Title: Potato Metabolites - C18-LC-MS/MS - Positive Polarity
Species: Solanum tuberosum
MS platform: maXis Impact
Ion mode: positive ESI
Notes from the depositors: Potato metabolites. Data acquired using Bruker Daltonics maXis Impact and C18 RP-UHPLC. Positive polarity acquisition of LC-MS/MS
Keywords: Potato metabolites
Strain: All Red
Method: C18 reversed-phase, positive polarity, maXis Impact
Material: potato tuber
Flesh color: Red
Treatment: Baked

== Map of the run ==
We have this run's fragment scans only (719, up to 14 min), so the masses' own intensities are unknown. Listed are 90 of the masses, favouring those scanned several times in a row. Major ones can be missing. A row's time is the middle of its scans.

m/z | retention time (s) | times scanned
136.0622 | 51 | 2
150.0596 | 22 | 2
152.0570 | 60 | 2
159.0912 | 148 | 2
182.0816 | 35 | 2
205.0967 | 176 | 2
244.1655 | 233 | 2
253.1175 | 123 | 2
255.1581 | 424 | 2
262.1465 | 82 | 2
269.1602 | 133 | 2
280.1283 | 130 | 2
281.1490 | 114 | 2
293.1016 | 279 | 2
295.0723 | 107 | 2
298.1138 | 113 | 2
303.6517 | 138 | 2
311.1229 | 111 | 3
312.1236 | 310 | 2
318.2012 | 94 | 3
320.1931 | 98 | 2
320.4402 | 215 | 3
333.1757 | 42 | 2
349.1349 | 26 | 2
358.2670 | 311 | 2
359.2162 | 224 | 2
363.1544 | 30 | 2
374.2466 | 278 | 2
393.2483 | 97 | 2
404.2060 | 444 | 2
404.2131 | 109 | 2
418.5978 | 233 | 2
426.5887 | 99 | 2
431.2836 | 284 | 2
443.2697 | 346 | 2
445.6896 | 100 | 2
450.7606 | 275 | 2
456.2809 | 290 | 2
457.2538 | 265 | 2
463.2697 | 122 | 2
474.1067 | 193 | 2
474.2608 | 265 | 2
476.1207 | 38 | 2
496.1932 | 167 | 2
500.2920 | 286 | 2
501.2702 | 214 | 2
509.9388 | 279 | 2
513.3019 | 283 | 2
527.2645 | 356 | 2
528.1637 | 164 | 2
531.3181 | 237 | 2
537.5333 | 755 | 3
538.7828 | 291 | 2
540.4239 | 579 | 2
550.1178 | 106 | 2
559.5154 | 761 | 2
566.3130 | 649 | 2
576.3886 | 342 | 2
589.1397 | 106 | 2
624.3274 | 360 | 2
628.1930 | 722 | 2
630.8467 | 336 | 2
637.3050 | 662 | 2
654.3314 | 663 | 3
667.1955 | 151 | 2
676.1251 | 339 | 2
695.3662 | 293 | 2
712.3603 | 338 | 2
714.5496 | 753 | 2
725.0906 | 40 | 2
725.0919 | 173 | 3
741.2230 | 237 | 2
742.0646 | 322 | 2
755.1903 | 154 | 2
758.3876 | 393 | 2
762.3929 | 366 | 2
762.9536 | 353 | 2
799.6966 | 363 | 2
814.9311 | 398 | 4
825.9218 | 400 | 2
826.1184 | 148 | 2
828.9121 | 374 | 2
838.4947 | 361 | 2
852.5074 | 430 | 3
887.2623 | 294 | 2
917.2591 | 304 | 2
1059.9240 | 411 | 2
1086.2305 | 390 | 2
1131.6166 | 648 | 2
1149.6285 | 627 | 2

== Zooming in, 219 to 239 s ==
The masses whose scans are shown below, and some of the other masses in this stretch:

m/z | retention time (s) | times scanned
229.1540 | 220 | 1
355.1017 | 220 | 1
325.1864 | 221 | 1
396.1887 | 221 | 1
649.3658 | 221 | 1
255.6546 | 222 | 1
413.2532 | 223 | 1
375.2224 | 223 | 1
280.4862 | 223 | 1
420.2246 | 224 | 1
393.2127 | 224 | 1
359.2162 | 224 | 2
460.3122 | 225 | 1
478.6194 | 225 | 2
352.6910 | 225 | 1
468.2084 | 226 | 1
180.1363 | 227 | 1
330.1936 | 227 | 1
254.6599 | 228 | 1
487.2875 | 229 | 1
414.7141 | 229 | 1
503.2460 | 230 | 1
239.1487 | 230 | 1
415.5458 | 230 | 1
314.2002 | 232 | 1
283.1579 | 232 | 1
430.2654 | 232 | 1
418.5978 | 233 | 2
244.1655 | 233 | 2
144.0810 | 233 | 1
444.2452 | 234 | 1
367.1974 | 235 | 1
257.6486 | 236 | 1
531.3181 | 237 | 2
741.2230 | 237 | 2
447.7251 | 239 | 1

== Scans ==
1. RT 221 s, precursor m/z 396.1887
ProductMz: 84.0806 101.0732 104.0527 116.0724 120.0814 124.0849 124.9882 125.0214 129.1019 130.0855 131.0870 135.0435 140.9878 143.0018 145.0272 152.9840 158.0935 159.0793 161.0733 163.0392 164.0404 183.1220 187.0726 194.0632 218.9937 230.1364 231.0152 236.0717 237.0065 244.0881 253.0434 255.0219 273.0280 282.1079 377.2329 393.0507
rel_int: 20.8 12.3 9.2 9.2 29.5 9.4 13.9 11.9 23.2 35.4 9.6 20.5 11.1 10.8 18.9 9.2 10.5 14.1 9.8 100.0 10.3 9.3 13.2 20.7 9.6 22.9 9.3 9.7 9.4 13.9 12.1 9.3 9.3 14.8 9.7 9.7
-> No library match. Formula: undetermined. Small ions: 84.0806 C5H10N+. Often a marker: 84.0806 (lysine or pipecolate immonium); isomers are possible.

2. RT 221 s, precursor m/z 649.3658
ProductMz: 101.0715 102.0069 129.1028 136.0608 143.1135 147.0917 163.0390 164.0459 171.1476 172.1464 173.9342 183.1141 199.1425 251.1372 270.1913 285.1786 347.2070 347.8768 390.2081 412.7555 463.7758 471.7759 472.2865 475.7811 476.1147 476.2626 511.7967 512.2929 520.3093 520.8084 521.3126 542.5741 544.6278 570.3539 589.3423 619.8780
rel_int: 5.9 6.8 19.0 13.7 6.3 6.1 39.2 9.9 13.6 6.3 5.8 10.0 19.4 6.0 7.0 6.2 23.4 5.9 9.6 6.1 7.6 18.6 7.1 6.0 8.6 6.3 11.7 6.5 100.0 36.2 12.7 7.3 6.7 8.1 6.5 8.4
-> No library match. Formula: undetermined. Small ions: 147.0917 C9H11N2+, 101.0715 C4H9N2O+.

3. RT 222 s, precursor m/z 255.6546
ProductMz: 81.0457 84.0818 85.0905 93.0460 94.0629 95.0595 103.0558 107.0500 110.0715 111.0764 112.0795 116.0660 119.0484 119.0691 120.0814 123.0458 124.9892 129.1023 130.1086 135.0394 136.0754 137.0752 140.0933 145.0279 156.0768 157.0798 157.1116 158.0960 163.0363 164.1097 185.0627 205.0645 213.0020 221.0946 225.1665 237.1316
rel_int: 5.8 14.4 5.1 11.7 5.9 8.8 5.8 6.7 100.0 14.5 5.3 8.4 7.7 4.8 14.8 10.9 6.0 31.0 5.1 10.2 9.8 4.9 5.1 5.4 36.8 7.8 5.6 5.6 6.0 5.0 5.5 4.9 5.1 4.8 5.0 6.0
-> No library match. Formula: undetermined.

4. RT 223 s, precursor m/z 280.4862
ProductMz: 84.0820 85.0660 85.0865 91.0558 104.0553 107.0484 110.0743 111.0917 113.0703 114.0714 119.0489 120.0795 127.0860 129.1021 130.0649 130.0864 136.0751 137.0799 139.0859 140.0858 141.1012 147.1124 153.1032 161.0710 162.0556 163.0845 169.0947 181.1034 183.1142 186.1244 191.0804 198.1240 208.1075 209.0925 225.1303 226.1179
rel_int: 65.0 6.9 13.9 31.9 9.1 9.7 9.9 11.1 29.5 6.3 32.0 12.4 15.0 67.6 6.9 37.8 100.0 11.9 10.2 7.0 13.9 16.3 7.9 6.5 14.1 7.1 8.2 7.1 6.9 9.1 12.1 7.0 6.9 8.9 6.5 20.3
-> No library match. Formula: undetermined.

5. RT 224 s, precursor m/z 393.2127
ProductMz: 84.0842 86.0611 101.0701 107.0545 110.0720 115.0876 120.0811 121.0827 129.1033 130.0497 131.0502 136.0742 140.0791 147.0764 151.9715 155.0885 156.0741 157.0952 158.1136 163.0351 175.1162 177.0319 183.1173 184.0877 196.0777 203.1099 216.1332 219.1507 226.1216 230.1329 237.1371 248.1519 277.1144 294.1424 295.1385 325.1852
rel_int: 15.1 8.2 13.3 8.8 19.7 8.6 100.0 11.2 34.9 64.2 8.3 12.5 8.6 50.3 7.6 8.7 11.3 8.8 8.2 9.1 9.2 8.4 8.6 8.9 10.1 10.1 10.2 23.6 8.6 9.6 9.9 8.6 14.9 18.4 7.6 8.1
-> C19H29N4O5+; most likely C19H28N4O5 as [M+H]+. No structure assigned. Estimated probability 0.82.
Annotated peaks:
- 101.0701: C4H9N2O+
- 110.0720: C5H8N3+
- 130.0497: C5H8NO3+
- 136.0742: C6H8N4+•
- 147.0764: C5H11N2O3+
- 163.0351: C4H7N2O5+
- 183.1173: C14H15+
- 184.0877: C11H10N3+
- 216.1332: C9H18N3O3+
- 226.1216: C15H16NO+
- 295.1385: C13H19N4O4+
- 325.1852: C15H25N4O4+

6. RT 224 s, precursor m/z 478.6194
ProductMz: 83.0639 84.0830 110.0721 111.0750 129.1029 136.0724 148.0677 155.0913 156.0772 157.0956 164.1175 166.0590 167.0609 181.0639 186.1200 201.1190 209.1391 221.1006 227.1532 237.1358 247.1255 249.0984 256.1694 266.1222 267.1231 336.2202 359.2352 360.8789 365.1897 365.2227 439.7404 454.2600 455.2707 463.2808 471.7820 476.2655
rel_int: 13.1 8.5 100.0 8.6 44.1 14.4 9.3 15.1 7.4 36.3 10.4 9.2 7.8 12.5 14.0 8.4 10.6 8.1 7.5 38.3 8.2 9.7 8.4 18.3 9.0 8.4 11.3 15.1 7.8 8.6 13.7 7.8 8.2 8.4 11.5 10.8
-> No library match. Formula: undetermined. Small ions: 164.1175 C9H14N3+.

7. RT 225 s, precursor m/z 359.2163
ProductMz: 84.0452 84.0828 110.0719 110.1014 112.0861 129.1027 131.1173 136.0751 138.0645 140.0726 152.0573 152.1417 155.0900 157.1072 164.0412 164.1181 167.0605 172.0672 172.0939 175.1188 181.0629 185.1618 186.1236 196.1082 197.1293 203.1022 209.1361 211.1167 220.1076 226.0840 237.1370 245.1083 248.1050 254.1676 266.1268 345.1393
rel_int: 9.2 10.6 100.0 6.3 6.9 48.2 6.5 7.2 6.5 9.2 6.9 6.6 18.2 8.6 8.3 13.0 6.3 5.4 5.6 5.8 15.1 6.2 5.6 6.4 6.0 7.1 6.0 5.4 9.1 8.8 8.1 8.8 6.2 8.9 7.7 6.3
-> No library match. Formula: undetermined. Small ions: 164.1181 C9H14N3+, 112.0861 C5H10N3+, 84.0452 C4H6NO+.

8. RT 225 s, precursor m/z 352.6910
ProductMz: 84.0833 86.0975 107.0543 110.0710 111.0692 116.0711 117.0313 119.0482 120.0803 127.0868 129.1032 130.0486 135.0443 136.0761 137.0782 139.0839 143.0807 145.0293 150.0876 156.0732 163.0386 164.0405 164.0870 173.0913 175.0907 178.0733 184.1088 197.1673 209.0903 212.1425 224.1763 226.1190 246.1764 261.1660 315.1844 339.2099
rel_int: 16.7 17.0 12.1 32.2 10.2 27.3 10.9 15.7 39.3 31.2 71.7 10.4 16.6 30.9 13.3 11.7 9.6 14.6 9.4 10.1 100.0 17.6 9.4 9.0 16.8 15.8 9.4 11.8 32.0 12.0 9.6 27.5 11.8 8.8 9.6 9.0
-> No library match. Formula: undetermined. Small ions: 143.0807 C6H11N2O2+, 136.0761 C8H10NO+, 127.0868 C6H11N2O+, 116.0711 C5H10NO2+, 110.0710 C5H8N3+. Often a marker: 136.0761 (tyrosine immonium), 110.0710 (histidine immonium); isomers are possible.

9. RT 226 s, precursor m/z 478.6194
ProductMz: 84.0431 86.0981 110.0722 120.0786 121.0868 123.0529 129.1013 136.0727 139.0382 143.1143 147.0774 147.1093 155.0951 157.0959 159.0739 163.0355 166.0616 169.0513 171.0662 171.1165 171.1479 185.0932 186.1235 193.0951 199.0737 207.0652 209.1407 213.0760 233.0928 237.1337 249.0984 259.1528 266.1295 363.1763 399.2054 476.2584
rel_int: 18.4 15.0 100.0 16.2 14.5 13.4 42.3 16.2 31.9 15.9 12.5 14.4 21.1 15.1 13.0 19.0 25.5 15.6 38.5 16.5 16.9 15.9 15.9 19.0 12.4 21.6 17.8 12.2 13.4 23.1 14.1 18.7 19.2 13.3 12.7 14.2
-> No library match. Formula: undetermined. Small ions: 171.1165 C13H15+.

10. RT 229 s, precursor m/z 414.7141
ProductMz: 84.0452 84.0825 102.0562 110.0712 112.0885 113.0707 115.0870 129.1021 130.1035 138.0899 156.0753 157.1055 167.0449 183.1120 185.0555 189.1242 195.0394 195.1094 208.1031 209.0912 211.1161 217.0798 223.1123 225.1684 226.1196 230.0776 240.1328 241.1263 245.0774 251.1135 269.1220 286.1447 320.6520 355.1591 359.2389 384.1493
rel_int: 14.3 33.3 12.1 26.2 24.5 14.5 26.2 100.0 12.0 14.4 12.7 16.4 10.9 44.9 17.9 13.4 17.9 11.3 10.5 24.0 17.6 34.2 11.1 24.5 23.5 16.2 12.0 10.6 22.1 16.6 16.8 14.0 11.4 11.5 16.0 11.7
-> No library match. Formula: undetermined. Small ions: 115.0870 C5H11N2O+, 113.0707 C5H9N2O+, 110.0712 C5H8N3+, 84.0452 C4H6NO+. Often a marker: 110.0712 (histidine immonium); isomers are possible.

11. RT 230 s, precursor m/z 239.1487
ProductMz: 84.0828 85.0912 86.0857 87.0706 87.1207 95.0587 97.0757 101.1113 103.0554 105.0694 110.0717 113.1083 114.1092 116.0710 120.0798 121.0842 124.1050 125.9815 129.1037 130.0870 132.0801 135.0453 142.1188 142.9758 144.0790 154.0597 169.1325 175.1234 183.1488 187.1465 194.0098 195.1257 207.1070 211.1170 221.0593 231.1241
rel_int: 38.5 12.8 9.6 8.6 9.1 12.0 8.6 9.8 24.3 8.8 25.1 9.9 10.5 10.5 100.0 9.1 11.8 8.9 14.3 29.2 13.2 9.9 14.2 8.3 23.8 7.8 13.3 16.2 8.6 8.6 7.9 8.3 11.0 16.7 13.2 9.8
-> The ion at 120.0798 would be the monomer if this is a proton-bound dimer. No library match. Formula: undetermined. Precursor loses C2H4 to 211.1170. Small ions: 132.0801 C9H10N+, 130.0870 C6H12NO2+, 116.0710 C5H10NO2+, 97.0757 C5H9N2+.

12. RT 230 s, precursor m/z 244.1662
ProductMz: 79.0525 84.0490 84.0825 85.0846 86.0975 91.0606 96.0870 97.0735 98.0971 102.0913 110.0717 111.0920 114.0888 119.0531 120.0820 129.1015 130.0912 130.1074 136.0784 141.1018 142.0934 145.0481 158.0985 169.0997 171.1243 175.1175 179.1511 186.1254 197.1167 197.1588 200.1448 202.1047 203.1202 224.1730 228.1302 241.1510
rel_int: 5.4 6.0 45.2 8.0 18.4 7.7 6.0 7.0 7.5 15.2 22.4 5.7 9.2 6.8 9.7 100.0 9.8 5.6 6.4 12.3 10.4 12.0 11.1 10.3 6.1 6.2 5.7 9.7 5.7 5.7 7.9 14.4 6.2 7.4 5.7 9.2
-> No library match. Formula: undetermined. Small ions: 111.0920 C6H11N2+, 98.0971 C6H12N+.

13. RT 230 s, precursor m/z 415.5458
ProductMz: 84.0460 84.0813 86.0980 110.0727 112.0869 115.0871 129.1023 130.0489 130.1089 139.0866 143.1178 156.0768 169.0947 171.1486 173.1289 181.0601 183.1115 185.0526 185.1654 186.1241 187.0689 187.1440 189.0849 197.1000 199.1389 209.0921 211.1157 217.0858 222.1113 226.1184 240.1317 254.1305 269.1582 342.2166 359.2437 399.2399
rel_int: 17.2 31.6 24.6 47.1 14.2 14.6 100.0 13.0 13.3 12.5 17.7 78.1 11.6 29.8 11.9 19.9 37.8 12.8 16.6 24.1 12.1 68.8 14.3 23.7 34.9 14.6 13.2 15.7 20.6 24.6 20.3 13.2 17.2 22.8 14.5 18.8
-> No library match. Formula: undetermined. Small ions: 139.0866 C7H11N2O+, 115.0871 C5H11N2O+, 84.0813 C5H10N+. Often a marker: 84.0813 (lysine or pipecolate immonium); isomers are possible.

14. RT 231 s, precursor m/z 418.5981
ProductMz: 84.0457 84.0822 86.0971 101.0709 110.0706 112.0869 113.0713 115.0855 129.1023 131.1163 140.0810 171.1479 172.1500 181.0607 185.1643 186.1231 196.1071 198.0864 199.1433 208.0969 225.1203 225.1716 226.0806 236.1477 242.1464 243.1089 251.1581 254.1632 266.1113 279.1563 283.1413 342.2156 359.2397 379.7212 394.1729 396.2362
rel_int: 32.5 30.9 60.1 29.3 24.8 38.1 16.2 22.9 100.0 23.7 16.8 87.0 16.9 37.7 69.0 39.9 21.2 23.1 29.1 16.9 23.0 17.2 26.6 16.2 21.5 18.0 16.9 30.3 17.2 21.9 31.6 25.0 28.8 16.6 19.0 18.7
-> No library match. Formula: undetermined. Small ions: 140.0810 C6H10N3O+, 113.0713 C5H9N2O+, 112.0869 C5H10N3+, 110.0706 C5H8N3+, 101.0709 C4H9N2O+, 86.0971 C5H12N+. Often a marker: 110.0706 (histidine immonium), 86.0971 (leucine or isoleucine immonium); isomers are possible.

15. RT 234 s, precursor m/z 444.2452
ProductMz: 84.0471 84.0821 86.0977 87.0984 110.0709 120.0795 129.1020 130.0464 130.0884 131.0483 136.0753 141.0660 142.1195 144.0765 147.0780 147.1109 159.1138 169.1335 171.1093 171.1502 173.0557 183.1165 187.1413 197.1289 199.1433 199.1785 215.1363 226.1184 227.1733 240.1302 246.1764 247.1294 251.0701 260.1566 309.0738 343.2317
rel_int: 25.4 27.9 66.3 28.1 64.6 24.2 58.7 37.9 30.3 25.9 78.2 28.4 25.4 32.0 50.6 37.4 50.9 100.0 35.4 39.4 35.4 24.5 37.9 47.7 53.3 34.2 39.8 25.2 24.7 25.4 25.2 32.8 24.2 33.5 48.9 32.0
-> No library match. Formula: undetermined. Small ions: 173.0557 C6H9N2O4+, 144.0765 C5H10N3O2+, 141.0660 C6H9N2O2+, 110.0709 C5H8N3+. Often a marker: 110.0709 (histidine immonium); isomers are possible.

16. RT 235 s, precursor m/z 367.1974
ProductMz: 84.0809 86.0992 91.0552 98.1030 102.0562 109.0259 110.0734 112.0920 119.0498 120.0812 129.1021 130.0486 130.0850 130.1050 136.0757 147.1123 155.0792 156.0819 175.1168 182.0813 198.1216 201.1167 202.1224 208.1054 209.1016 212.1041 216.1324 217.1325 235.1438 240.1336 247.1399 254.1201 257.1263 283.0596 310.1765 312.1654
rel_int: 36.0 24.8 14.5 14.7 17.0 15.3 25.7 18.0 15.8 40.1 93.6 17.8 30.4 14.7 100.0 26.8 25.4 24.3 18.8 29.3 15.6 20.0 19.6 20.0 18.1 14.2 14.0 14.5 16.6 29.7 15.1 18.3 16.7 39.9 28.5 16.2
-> Ion formula probably C17H27N4O5+. Estimated probability 0.56.
Annotated peaks:
- 84.0809: C5H10N+
- 119.0498: C8H7O+
- 136.0757: C8H10NO+
- 147.1123: C6H15N2O2+
- 182.0813: C9H12NO3+
- 202.1224: C13H16NO+
- 217.1325: C13H17N2O+
- 235.1438: C13H19N2O2+
- 240.1336: C11H18N3O3+
- 247.1399: C9H19N4O4+
- 257.1263: C12H19NO5+•
- 310.1765: C15H24N3O4+
Chance of each structure for C17H26N4O5 [M+H]+:
- tyrosylglycyllysine, NCCCCC(NC(=O)CNC(=O)C(N)Cc1ccc(O)cc1)C(=O)O, p=15%
- Gly-Tyr-Lys, NCCCCC(NC(=O)C(Cc1ccc(O)cc1)NC(=O)CN)C(=O)O, p=12%
- not listed, p=73%

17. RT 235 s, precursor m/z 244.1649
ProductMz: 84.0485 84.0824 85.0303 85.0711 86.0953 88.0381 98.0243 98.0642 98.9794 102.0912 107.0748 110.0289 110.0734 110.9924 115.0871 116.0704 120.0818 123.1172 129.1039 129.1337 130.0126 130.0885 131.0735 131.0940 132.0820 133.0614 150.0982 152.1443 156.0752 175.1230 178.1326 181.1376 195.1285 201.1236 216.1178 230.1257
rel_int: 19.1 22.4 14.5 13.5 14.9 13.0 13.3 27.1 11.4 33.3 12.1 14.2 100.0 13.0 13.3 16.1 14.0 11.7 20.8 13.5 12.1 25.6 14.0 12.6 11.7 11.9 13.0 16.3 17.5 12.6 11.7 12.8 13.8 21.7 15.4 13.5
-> Ion formula probably C11H22N3O3+. This ion alone may not settle the call.

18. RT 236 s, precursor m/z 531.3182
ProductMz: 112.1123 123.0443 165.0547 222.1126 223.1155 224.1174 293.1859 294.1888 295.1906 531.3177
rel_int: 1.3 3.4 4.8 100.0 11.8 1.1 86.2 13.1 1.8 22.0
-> Likely Kukoamine A, O=C(CCc1ccc(O)c(O)c1)NCCCNCCCCNCCCNC(=O)CCc1ccc(O)c(O)c1 (C28H42N4O6, [M+H]+). Estimated probability 0.80.
Annotated peaks:
- 165.0547: C9H9O3+ from *C(=O)CCc1ccc(O)c(O)c1
- 222.1126: C12H16NO3+ from *CCCNC(=O)CCc1ccc(O)c(O)c1
- 293.1859: C16H25N2O3+ from *CCCCNCCCNC(=O)CCc1ccc(O)c(O)c1
- 531.3177: precursor
Chance of each structure for C28H42N4O6 [M+H]+:
- Kukoamine A, O=C(CCc1ccc(O)c(O)c1)NCCCNCCCCNCCCNC(=O)CCc1ccc(O)c(O)c1, p=80%
- Kukoamine B, NCCCN(CCCCNCCCNC(=O)CCc1ccc(O)c(O)c1)C(=O)CCc1ccc(O)c(O)c1, p=14%
- not listed, p=6%

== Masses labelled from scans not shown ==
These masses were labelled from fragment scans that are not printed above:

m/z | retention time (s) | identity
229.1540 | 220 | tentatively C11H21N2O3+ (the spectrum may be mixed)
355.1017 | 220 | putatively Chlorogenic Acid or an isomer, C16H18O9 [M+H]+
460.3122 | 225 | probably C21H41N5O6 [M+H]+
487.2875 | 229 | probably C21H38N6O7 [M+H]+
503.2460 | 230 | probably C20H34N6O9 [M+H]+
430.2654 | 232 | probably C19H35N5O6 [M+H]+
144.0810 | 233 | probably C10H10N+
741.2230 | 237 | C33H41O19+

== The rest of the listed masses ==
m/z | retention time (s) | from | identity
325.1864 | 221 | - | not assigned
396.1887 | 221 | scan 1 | not assigned
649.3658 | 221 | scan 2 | not assigned
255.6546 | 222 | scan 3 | not assigned
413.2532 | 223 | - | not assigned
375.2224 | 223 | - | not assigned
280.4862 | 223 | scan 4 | not assigned
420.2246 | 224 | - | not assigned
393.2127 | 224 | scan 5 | probably C19H28N4O5 [M+H]+
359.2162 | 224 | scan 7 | not assigned
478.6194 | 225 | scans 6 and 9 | not assigned
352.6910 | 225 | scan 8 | not assigned
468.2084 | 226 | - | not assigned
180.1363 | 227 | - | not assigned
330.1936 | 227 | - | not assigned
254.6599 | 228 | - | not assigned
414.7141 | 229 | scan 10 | not assigned
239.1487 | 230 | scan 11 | not assigned
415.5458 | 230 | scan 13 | not assigned
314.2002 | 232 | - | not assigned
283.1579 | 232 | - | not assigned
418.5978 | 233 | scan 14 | not assigned
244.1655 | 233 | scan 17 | tentatively C11H22N3O3+
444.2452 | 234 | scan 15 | not assigned
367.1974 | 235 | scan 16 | tentatively C17H27N4O5+
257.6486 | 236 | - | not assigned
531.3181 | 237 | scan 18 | likely Kukoamine A, C28H42N4O6 [M+H]+
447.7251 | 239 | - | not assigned